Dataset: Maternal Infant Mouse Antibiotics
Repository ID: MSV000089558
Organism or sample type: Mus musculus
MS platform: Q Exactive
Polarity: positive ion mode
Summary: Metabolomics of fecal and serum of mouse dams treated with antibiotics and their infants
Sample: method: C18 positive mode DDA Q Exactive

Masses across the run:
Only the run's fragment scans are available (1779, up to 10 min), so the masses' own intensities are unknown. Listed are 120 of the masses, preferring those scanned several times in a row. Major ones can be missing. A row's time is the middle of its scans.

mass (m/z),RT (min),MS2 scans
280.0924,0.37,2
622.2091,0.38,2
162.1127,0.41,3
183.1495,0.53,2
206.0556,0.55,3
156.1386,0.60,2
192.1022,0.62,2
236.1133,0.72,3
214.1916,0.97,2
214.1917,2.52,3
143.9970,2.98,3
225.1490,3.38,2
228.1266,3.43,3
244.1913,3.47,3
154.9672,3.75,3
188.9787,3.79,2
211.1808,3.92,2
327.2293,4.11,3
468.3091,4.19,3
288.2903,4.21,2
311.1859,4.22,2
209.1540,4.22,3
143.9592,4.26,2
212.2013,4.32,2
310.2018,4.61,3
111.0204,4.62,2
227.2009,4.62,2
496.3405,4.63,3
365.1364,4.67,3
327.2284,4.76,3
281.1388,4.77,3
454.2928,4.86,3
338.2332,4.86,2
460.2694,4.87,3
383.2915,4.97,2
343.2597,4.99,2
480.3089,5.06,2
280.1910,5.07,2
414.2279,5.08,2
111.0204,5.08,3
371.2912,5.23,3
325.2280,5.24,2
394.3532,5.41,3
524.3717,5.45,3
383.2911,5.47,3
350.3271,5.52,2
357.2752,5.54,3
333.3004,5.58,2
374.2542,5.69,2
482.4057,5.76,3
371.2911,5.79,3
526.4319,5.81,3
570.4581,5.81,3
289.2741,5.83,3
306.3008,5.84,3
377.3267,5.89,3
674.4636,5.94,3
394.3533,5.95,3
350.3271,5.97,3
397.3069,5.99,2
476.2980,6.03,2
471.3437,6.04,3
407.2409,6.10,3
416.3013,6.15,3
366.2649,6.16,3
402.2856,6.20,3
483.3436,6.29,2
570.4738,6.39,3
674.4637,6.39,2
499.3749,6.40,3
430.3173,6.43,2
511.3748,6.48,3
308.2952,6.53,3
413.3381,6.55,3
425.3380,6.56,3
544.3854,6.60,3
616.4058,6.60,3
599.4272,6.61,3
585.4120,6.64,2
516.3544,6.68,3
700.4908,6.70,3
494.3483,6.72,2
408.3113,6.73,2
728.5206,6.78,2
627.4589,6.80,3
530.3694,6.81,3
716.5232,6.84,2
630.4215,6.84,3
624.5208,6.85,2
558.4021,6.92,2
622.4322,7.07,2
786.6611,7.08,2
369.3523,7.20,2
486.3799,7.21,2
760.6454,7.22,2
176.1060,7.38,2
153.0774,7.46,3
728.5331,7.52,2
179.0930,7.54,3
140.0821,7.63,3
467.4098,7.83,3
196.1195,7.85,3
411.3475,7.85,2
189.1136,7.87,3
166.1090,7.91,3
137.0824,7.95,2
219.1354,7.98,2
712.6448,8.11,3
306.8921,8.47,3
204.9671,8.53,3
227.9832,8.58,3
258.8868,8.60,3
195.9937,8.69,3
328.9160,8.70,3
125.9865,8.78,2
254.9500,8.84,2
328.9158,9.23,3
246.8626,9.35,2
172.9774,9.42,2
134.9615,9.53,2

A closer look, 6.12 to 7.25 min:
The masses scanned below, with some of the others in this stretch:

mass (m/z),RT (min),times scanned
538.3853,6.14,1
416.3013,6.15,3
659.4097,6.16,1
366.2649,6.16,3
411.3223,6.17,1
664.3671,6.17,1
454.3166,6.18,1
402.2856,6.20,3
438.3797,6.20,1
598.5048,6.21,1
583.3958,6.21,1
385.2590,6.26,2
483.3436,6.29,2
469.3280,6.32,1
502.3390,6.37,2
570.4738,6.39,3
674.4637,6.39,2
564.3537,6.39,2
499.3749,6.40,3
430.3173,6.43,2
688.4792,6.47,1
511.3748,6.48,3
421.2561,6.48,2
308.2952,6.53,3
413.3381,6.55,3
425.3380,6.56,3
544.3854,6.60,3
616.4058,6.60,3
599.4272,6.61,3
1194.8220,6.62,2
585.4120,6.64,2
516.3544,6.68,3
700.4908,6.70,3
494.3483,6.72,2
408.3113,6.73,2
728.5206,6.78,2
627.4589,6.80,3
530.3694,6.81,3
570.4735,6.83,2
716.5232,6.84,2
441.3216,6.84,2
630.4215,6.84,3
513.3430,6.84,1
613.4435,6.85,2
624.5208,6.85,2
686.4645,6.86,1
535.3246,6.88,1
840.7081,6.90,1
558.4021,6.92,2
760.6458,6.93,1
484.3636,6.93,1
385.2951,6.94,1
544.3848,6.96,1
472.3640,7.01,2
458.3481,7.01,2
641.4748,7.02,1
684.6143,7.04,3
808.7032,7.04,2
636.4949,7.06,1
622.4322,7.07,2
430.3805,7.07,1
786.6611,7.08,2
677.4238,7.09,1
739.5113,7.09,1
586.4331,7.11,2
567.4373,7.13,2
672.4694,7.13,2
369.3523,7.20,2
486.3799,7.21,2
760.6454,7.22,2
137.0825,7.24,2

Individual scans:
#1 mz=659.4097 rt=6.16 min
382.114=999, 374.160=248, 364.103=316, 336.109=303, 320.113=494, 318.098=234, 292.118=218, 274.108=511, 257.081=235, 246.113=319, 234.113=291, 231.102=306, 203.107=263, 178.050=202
No confident match or formula.

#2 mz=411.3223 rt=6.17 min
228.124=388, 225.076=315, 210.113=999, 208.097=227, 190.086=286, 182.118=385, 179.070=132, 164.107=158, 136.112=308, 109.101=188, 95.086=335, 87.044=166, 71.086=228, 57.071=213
Ranked ion formulas (unconfirmed): C23H43N2O4+, score 0.82. Top candidate: [M+H]+ of C23H42N2O4. Under C23H43N2O4+: assigned ions: 228.124 C11H18NO4+, 210.113 C11H16NO3+, 208.097 C11H14NO3+, 190.086 C11H12NO2+, 182.118 C10H16NO2+, 179.070 C10H11O3+, 164.107 C10H14NO+, 136.112 C9H14N+, 109.101 C8H13+, 95.086 C7H11+, 87.044 C4H7O2+, 71.086 C5H11+, 57.071 C4H9+.

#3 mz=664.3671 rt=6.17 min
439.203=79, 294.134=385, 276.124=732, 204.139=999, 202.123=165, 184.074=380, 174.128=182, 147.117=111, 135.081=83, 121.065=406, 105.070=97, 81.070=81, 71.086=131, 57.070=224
Small ions: 174.128 C12H16N+, 147.117 C11H15+, 135.081 C9H11O+, 121.065 C8H9O+, 105.070 C8H9+, 81.070 C6H9+, 71.086 C5H11+, 57.070 C4H9+. Ranked ion formulas (unconfirmed): C28H59NO14P+, score 0.19; C33H55NNaO11+, score 0.09.

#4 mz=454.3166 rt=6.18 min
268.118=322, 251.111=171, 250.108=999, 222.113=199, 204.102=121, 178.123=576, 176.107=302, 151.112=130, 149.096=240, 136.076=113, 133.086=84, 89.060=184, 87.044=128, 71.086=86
Small ions: 151.112 C10H15O+, 149.096 C10H13O+, 136.076 C8H10NO+, 133.086 C6H13O3+, 89.060 C4H9O2+, 87.044 C4H7O2+, 71.086 C5H11+. Ranked ion formulas (unconfirmed): C25H44NO6+, score 0.43.

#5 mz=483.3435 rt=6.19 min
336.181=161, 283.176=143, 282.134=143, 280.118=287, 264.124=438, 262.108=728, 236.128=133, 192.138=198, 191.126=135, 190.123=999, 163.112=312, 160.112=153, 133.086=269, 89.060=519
Small ions: 163.112 C11H15O+, 160.112 C11H14N+, 133.086 C6H13O3+, 89.060 C4H9O2+. Ranked ion formulas (unconfirmed): C26H47N2O6+, score 0.30.

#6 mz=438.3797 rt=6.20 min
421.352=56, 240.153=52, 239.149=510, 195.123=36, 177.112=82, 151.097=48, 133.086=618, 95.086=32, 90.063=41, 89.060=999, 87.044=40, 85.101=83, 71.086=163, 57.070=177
Likely formula C23H48O6 ([M+NH4]+, ion C23H52NO6+). Class: Organooxygen compounds.
Structure candidates for C23H48O6 [M+NH4]+, most likely first: 2-[2-[2-[2-(2-tridecoxyethoxy)ethoxy]ethoxy]ethoxy]ethanol, CCCCCCCCCCCCCOCCOCCOCCOCCOCCO 13%; CCCCCCCCCCCC(C)OCCOCCOCCOCCOCCO (in silico) 8%; CCCCCCCC(CCCCC)OCCOCCOCCOCCOCCO 3%; something else 76%
Peak assignments: 421.352 C23H49O6+ (NH3 lost); 239.149 C10H23O6+ (C13H29N lost); 151.097 C6H15O4+; 87.044 C4H7O2+; 85.101 C6H13+; 71.086 C5H11+; 57.070 C4H9+

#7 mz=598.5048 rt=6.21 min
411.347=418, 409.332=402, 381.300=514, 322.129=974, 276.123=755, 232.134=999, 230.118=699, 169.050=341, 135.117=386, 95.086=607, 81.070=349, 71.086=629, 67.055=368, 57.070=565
Tentative composition C35H68NO6+.
Peak assignments: 411.347 C25H47O4+ (C10H21NO2 lost); 409.332 C25H45O4+ (C10H23NO2 lost); 381.300 C23H41O4+; 232.134 C14H18NO2+; 230.118 C14H16NO2+; 169.050 C8H9O4+; 135.117 C10H15+; 95.086 C7H11+; 81.070 C6H9+; 71.086 C5H11+; 67.055 C5H7+; 57.070 C4H9+

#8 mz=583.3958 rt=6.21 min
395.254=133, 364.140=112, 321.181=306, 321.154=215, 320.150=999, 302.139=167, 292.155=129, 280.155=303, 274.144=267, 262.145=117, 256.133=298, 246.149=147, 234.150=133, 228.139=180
Ranked ion formulas (unconfirmed): C31H55N2O8+, score 0.78. Under C31H55N2O8+: fragments: 395.254 C21H35N2O5+, 321.181 C17H25N2O4+, 320.150 C17H22NO5+, 302.139 C17H20NO4+, 292.155 C16H22NO4+, 280.155 C15H22NO4+, 274.144 C16H20NO3+, 262.145 C15H20NO3+, 256.133 C16H18NO2+, 246.149 C15H20NO2+, 234.150 C14H20NO2+, 228.139 C15H18NO+.

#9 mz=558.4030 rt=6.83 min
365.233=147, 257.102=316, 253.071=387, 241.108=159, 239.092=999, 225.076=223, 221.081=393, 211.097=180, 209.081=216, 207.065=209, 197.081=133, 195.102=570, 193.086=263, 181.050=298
Tentative composition C30H56NO8+. This scan alone may not settle the call.
Peak assignments: 257.102 C12H17O6+; 253.071 C12H13O6+; 241.108 C12H17O5+; 239.092 C12H15O5+; 225.076 C11H13O5+; 221.081 C12H13O4+; 211.097 C11H15O4+; 209.081 C11H13O4+; 207.065 C11H11O4+; 197.081 C10H13O4+; 195.102 C11H15O3+; 193.086 C11H13O3+; 181.050 C9H9O4+

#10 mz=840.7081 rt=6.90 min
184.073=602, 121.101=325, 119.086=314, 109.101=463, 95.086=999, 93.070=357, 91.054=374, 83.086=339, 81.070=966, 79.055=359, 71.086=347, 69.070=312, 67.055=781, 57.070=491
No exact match. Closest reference: TG 53:6 ([M+NH4]+ 882.7545), shifted by -42.0470 (-C3H6). That gives C53H90O6 ([M+NH4]+). The scaffold is a hypothesis.
Peak assignments: 121.101 C9H13+; 119.086 C9H11+; 109.101 C8H13+; 95.086 C7H11+; 93.070 C7H9+; 91.054 C7H7+; 81.070 C6H9+; 79.055 C6H7+; 69.070 C5H9+; 67.055 C5H7+

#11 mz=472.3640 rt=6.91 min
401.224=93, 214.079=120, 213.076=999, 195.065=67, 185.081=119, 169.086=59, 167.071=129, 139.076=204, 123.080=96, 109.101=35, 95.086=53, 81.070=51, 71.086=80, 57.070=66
Likely formula C26H46O6 ([M+NH4]+, ion C26H50NO6+). This scan alone may not settle the call.
Peak assignments: 213.076 C10H13O5+; 195.065 C10H11O4+; 185.081 C9H13O4+; 169.086 C9H13O3+; 167.071 C9H11O3+; 139.076 C8H11O2+; 123.080 C8H11O+; 95.086 C7H11+; 81.070 C6H9+; 71.086 C5H11+; 57.070 C4H9+

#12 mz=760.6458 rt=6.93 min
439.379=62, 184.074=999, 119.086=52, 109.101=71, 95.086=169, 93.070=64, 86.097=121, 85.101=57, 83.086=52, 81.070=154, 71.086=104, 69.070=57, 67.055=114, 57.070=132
Small ions: 119.086 C9H11+, 109.101 C8H13+, 95.086 C7H11+, 93.070 C7H9+, 86.097 C5H12N+, 85.101 C6H13+, 83.086 C6H11+, 81.070 C6H9+, 71.086 C5H11+, 69.070 C5H9+, 67.055 C5H7+, 57.070 C4H9+.

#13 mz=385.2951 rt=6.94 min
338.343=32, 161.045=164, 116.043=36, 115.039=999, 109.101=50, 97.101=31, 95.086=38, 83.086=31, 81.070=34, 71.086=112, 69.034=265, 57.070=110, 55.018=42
Likely formula C22H40O5 ([M+H]+, ion C22H41O5+).
Peak assignments: 161.045 C6H9O5+; 115.039 C5H7O3+; 109.101 C8H13+; 71.086 C5H11+; 69.034 C4H5O+; 57.070 C4H9+; 55.018 C3H3O+

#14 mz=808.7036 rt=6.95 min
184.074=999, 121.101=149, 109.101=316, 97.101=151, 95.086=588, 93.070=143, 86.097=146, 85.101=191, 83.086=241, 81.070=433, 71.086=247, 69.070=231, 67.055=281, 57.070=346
Small ions: 121.101 C9H13+, 109.101 C8H13+, 97.101 C7H13+, 95.086 C7H11+, 93.070 C7H9+, 86.097 C5H12N+, 85.101 C6H13+, 83.086 C6H11+, 81.070 C6H9+, 71.086 C5H11+, 69.070 C5H9+, 67.055 C5H7+, 57.070 C4H9+.

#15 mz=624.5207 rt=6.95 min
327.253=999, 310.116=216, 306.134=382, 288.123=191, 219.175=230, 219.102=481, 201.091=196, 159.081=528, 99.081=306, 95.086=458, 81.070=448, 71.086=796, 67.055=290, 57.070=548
Tentative composition C37H70NO6+.
Peak assignments: 327.253 C19H35O4+; 219.175 C15H23O+; 219.102 C13H15O3+; 201.091 C13H13O2+; 159.081 C11H11O+; 99.081 C6H11O+; 95.086 C7H11+; 81.070 C6H9+; 71.086 C5H11+; 67.055 C5H7+; 57.070 C4H9+

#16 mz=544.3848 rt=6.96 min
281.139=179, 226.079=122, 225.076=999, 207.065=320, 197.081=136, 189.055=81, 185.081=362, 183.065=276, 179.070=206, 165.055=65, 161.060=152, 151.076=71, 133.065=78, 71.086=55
Tentative composition C29H54NO8+. This scan alone may not settle the call.
Peak assignments: 281.139 C15H21O5+; 225.076 C11H13O5+; 207.065 C11H11O4+; 197.081 C10H13O4+; 189.055 C11H9O3+; 185.081 C9H13O4+; 183.065 C9H11O4+; 179.070 C10H11O3+; 165.055 C9H9O3+; 161.060 C10H9O2+; 151.076 C9H11O2+; 133.065 C9H9O+; 71.086 C5H11+

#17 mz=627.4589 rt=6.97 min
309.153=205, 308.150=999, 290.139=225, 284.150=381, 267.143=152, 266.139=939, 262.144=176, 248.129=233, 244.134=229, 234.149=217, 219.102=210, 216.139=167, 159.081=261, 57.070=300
Likely formula C34H59NO8 ([M+NH4]+, ion C34H63N2O8+).
Peak assignments: 308.150 C16H22NO5+; 290.139 C16H20NO4+; 284.150 C14H22NO5+; 266.139 C14H20NO4+; 262.144 C15H20NO3+; 248.129 C14H18NO3+; 244.134 C15H18NO2+; 234.149 C14H20NO2+; 219.102 C13H15O3+; 216.139 C14H18NO+; 159.081 C11H11O+; 57.070 C4H9+

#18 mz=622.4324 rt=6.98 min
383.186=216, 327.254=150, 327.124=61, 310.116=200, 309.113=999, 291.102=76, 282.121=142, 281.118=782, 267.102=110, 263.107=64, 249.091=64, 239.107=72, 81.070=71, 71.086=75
Small ions: 81.070 C6H9+, 71.086 C5H11+.

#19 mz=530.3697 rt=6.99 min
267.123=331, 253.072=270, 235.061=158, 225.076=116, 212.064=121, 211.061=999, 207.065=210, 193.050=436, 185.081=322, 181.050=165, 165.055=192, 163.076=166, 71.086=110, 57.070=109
Likely formula C28H48O8 ([M+NH4]+, ion C28H52NO8+). This scan alone may not settle the call.
Peak assignments: 267.123 C14H19O5+; 253.072 C12H13O6+; 235.061 C12H11O5+; 225.076 C11H13O5+; 211.061 C10H11O5+; 207.065 C11H11O4+; 193.050 C10H9O4+; 185.081 C9H13O4+; 181.050 C9H9O4+; 165.055 C9H9O3+; 163.076 C10H11O2+; 71.086 C5H11+; 57.070 C4H9+

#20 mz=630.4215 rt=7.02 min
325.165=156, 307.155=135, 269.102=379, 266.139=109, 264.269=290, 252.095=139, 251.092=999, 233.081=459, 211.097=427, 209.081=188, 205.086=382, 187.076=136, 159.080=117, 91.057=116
No annotation.

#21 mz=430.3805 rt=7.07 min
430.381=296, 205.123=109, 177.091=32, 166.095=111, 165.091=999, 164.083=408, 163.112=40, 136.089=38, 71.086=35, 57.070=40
Small ions: 165.091 C10H13O2+. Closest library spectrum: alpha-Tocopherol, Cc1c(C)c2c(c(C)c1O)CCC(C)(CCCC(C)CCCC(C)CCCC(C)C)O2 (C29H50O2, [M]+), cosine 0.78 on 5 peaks; too weak to name it.

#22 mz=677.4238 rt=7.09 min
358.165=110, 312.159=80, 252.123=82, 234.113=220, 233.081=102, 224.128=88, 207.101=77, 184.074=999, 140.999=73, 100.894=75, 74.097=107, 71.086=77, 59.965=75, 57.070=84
Small ions: 74.097 C4H12N+, 71.086 C5H11+, 57.070 C4H9+.

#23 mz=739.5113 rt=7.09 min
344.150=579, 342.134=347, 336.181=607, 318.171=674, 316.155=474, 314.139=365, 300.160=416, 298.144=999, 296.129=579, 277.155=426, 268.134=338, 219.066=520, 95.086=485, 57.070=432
Small ions: 95.086 C7H11+, 57.070 C4H9+. Ranked ion formulas (unconfirmed): C40H71N2O10+, score 0.48.

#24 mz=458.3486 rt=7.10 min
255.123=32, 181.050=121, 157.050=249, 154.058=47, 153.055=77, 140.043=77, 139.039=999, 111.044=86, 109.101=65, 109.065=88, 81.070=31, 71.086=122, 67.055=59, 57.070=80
Composition C25H48NO6+; not identified further. This scan alone may not settle the call.
Peak assignments: 181.050 C9H9O4+; 157.050 C7H9O4+; 153.055 C8H9O3+; 139.039 C7H7O3+; 111.044 C6H7O2+; 109.101 C8H13+; 109.065 C7H9O+; 71.086 C5H11+; 67.055 C5H7+; 57.070 C4H9+

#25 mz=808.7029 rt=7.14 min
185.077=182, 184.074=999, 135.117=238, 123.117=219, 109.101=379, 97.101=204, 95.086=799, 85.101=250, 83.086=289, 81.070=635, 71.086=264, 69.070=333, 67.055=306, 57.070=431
Small ions: 135.117 C10H15+, 123.117 C9H15+, 109.101 C8H13+, 97.101 C7H13+, 95.086 C7H11+, 85.101 C6H13+, 83.086 C6H11+, 81.070 C6H9+, 71.086 C5H11+, 69.070 C5H9+, 67.055 C5H7+, 57.070 C4H9+.

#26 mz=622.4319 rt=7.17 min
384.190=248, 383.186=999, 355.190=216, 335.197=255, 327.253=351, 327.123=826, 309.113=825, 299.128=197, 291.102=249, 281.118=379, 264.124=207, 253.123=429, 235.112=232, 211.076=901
Not annotated.

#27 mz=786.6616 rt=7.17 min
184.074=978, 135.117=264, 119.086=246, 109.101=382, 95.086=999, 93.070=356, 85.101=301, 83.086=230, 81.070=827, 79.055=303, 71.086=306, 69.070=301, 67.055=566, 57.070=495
Small ions: 135.117 C10H15+, 119.086 C9H11+, 109.101 C8H13+, 95.086 C7H11+, 93.070 C7H9+, 85.101 C6H13+, 83.086 C6H11+, 81.070 C6H9+, 79.055 C6H7+, 71.086 C5H11+, 69.070 C5H9+, 67.055 C5H7+, 57.070 C4H9+.

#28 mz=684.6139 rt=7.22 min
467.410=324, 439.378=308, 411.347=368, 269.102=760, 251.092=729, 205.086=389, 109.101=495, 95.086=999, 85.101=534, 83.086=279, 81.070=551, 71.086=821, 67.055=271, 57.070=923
Composition C41H82NO6+; not identified further.
Peak assignments: 467.410 C29H55O4+; 439.378 C27H51O4+; 411.347 C25H47O4+; 205.086 C12H13O3+; 109.101 C8H13+; 95.086 C7H11+; 85.101 C6H13+; 83.086 C6H11+; 81.070 C6H9+; 71.086 C5H11+; 67.055 C5H7+; 57.070 C4H9+

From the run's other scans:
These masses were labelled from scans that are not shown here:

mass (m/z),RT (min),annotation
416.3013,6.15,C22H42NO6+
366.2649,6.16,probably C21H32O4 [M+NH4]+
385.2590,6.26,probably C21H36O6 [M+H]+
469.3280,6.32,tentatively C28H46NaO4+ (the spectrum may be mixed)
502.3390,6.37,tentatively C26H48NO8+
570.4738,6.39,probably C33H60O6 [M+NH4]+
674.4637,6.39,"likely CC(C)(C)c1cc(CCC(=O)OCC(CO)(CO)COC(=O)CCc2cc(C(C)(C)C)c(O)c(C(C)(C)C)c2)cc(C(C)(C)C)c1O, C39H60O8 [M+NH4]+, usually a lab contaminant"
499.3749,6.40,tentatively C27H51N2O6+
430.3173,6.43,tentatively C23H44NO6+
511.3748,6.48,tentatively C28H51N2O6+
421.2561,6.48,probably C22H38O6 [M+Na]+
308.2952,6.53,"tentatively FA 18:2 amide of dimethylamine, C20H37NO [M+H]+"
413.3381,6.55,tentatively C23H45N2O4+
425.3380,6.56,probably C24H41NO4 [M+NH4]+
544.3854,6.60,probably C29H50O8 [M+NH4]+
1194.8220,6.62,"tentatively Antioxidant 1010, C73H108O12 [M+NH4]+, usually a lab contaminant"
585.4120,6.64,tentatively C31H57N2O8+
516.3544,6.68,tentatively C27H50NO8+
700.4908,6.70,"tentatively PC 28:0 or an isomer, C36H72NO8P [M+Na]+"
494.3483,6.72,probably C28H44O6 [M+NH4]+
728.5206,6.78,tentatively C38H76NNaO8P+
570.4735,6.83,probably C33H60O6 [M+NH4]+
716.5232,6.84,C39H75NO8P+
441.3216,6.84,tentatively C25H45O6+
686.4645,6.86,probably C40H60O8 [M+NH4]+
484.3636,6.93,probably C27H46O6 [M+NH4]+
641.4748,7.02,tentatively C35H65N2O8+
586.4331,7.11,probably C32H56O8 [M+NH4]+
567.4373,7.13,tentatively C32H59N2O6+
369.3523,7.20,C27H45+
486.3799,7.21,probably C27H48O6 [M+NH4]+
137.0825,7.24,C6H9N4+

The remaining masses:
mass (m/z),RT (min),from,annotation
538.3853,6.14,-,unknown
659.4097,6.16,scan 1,unknown
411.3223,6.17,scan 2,unknown
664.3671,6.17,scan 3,unknown
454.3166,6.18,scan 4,unknown
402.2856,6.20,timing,probably [M+NH4]+ of the molecule that gives 385.2590 (C21H36O6)
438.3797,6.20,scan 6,"probably C23H48O6 [M+NH4]+, in a PEG-type series, so probably a contaminant"
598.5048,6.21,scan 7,tentatively C35H68NO6+
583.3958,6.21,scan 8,unknown
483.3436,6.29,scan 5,unknown
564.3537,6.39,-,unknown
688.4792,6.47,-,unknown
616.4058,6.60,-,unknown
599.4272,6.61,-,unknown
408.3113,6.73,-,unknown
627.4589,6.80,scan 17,probably C34H59NO8 [M+NH4]+
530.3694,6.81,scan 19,probably C28H48O8 [M+NH4]+
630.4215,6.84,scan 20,unknown
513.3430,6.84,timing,probably [M+H]+ of the molecule that gives 530.3694 (C28H48O8)
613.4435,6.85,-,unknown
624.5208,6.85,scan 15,tentatively C37H70NO6+
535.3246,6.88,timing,probably [M+Na]+ of the molecule that gives 530.3694 (C28H48O8)
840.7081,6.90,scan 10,probably C53H90O6 [M+NH4]+
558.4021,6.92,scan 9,tentatively C30H56NO8+
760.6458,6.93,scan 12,unknown
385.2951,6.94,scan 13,probably C22H40O5 [M+H]+
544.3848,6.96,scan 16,tentatively C29H54NO8+
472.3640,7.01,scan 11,probably C26H46O6 [M+NH4]+
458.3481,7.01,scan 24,probably C25H48NO6+
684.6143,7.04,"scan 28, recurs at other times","C41H82NO6+ (perhaps background, or a peak's tail)"
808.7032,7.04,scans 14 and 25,unknown
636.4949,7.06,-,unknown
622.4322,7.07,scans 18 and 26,unknown
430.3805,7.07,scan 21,unknown
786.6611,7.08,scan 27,unknown
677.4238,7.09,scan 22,unknown
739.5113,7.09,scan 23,unknown
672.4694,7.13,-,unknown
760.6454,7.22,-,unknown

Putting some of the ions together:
- At 6.26 min, 2 masses probably come from one molecule, C21H36O6: 385.2590 [M+H]+ and 402.2856 [M+NH4]+.
- At 6.81 min, 3 masses probably come from one molecule, C28H48O8: 530.3694 [M+NH4]+, 513.3430 [M+H]+ and 535.3246 [M+Na]+.